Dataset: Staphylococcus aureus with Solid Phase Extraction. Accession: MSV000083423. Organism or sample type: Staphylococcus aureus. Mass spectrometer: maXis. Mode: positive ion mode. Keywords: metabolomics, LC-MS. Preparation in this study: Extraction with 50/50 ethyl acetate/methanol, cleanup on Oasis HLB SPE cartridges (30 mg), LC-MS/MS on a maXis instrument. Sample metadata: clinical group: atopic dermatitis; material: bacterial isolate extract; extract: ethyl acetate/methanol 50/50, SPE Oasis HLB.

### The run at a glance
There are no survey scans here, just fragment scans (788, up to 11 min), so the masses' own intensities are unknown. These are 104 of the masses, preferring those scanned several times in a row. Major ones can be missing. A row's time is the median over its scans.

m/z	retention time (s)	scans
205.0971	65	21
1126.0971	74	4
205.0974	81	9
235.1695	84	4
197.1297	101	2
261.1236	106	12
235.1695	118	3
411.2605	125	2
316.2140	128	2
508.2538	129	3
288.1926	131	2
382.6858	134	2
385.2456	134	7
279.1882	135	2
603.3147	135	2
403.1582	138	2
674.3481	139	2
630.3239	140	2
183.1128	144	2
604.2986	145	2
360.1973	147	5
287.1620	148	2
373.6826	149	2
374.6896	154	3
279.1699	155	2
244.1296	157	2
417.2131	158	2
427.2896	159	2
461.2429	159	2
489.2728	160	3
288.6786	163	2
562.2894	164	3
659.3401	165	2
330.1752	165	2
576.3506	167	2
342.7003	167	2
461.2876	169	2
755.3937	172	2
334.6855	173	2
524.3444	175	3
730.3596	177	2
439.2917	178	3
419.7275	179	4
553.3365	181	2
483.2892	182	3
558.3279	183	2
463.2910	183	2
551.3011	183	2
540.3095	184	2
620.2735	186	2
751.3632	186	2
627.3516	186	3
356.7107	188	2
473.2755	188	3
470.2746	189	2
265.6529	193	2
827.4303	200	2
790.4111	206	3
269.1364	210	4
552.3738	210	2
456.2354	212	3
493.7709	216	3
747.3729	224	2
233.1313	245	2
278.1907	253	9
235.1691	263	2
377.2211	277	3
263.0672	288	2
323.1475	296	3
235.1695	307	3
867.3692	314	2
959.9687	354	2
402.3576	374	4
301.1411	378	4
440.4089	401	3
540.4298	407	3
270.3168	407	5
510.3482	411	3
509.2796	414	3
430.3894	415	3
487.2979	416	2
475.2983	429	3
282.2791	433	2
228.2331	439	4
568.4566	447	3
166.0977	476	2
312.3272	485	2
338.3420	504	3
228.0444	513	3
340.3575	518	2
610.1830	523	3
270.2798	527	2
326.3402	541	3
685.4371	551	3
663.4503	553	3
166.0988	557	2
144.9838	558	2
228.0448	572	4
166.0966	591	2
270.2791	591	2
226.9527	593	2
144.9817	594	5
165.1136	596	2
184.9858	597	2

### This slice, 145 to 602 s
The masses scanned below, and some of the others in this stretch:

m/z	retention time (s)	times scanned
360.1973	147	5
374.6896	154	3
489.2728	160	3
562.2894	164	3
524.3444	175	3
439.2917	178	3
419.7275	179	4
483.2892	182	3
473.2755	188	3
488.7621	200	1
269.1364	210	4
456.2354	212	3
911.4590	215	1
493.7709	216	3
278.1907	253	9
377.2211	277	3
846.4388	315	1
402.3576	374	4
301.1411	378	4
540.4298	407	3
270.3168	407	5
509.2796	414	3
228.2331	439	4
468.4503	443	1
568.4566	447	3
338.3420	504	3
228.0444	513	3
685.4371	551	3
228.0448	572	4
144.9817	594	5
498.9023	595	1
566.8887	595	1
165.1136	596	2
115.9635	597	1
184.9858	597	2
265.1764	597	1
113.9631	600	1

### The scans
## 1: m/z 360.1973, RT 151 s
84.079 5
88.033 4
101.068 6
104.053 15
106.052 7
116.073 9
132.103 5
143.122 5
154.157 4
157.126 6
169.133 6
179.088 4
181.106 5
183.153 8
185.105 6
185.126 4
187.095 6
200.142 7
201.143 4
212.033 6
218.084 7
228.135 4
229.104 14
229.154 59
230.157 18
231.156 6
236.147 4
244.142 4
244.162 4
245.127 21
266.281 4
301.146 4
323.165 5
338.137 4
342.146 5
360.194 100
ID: Best ion formula, uncertain: C16H30N3O4S+. A better scan would help confirm this. (p = 0.69).
Candidates for C16H29N3O4S [M+H]+, with the chance of each: 25% Met-Pro-Ile, CCC(C)C(NC(=O)C1CCCN1C(=O)C(N)CCSC)C(=O)O; 5% Met-Pro-Leu, CSCCC(N)C(=O)N1CCCC1C(=O)NC(CC(C)C)C(=O)O; 70% other
Peak formulas, by exact mass: 360.194 = precursor; 301.146 = C15H25O4S+ loss of CH5N3; 245.127 = C14H17N2O2+; 244.162 = C11H22N3O3+ loss of C5H8OS; 244.142 = C14H18N3O+; 236.147 = C14H22NS+ loss of C2H8N2O4; 229.154 = C11H21N2O3+ loss of C5H9NOS; 229.104 = C15H17S+; 218.084 = C9H16NO3S+ loss of C7H14N2O; 201.143 = C10H21N2S+ loss of C6H9NO4; 200.142 = C14H18N+; 185.126 = C9H17N2O2+ loss of C7H13NO2S; 185.105 = C12H13N2+; 179.088 = C11H15S+ loss of C5H15N3O4; 169.133 = C9H17N2O+ loss of C7H13NO3S; 154.157 = C10H20N+; 132.103 = C6H14NO2+; 104.053 = C4H10NS+; 84.079 = C5H10N+

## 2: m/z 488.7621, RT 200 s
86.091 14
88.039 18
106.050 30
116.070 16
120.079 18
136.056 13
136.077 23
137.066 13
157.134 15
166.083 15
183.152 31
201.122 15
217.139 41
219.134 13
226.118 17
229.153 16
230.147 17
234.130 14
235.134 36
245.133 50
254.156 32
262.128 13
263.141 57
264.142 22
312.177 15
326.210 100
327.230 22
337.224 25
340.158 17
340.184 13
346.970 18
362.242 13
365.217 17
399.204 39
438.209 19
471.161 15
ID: Small ions: 116.070 C5H10NO2+, 88.039 C3H6NO2+. No formula scored well. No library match.

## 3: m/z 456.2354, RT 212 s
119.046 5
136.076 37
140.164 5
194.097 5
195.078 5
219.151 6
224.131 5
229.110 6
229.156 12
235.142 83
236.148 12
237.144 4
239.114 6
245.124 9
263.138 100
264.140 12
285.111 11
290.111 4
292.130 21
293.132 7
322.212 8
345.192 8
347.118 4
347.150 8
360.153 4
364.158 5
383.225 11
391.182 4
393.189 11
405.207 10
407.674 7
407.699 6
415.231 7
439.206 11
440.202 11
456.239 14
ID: Mass differences fit NH3 to 439.206. Formula candidates: C26H34NO6+ 0.44. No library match.

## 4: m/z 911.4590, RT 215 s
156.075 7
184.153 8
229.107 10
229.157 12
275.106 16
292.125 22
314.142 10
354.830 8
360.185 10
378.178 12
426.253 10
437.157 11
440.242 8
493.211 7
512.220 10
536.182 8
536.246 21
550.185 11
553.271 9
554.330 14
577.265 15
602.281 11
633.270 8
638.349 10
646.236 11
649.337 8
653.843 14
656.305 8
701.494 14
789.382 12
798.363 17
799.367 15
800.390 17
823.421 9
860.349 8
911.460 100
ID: Ion C46H64N8NaO10+, likely [M+Na]+ of C46H64N8O10; structure open. (p = 0.88). Likely class: Carboxylic acids and derivatives. Another ion of the same compound would help confirm this.
Peak formulas, by exact mass: 911.460 = precursor; 184.153 = C6H19N5Na+

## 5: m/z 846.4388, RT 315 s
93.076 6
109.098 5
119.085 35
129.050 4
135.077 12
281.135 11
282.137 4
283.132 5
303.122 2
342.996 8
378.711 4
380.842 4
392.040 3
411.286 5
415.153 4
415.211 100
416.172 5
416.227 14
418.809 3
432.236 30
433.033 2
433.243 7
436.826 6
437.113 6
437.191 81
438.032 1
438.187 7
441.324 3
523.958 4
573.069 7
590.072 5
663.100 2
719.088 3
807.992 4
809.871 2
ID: Best ion formula, uncertain: C48H64NO12+. Another ion of the same compound would help confirm this. (p = 0.74).
Peak formulas, by exact mass: 437.113 = C31H17O3+; 433.243 = C21H37O9+; 432.236 = C24H34NO6+; 416.227 = C20H34NO8+; 411.286 = C27H39O3+; 283.132 = C18H19O3+; 281.135 = C15H21O5+; 119.085 = C9H11+

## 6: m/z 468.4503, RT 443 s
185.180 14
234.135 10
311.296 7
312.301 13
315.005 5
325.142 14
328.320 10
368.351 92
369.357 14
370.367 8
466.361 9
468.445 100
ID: Formula candidates: C28H58N3O2+ 0.42. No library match.

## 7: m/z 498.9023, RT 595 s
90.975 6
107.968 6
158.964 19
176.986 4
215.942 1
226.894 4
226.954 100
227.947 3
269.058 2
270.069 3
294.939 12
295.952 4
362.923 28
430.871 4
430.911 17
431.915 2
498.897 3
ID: Likely salt cluster ion. (p = 0.80)

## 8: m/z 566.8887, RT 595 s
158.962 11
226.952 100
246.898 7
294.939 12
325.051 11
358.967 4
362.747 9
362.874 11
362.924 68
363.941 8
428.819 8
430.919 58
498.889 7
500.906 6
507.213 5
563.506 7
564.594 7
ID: Likely salt cluster ion. (p = 0.80)

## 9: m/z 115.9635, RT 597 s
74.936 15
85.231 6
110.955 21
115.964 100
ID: Likely inorganic or metal-containing ion. A better scan would help confirm this. (p = 0.78)

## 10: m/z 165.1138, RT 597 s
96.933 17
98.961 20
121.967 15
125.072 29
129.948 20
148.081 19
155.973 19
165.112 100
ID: Best ion formula, uncertain: C8H13N4+. A better scan would help confirm this. Much of the strong signal is not assigned to this ion.

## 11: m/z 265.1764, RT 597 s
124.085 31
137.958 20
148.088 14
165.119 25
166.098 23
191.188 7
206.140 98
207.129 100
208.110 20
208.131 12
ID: Best ion formula, uncertain: C12H21N6O+. Another ion of the same compound would help confirm this.

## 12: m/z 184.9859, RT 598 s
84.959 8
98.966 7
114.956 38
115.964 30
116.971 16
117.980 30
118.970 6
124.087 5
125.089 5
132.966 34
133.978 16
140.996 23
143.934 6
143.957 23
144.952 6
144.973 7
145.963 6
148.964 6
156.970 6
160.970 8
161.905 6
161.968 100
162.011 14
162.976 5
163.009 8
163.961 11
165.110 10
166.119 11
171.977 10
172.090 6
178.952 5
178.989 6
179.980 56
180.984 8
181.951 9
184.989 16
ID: Likely inorganic or metal-containing ion. (p = 0.80)

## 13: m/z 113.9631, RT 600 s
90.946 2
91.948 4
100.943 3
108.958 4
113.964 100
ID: Likely iron adduct ion: FeC2H4NO+. A better scan would help confirm this. (p = 0.94)

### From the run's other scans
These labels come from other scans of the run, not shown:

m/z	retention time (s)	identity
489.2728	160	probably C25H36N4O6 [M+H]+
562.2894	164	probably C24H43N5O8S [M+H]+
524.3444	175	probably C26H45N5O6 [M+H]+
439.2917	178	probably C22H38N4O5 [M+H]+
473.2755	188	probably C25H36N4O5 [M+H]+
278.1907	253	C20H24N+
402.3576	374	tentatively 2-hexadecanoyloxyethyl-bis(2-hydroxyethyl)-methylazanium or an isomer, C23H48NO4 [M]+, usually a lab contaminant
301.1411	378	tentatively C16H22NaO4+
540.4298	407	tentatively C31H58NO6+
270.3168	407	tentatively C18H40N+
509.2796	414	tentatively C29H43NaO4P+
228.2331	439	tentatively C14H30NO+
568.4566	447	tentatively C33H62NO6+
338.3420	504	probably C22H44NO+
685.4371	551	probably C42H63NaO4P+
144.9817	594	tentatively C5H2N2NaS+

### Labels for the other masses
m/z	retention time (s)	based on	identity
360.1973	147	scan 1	tentatively C16H30N3O4S+
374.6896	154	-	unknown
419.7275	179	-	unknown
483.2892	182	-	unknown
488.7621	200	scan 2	unknown
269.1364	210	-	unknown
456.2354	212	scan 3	unknown
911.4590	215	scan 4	probably C46H64N8O10 [M+Na]+
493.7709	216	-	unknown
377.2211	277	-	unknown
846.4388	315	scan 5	tentatively C48H64NO12+
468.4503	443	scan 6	unknown
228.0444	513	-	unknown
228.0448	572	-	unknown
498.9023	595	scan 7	probably a salt cluster ion
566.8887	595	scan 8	probably a salt cluster ion
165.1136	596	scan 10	tentatively C8H13N4+ (the spectrum may be mixed)
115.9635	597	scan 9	probably an inorganic or metal-containing ion
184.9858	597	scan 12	probably an inorganic or metal-containing ion
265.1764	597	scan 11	tentatively C12H21N6O+
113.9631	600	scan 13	probably an iron adduct ion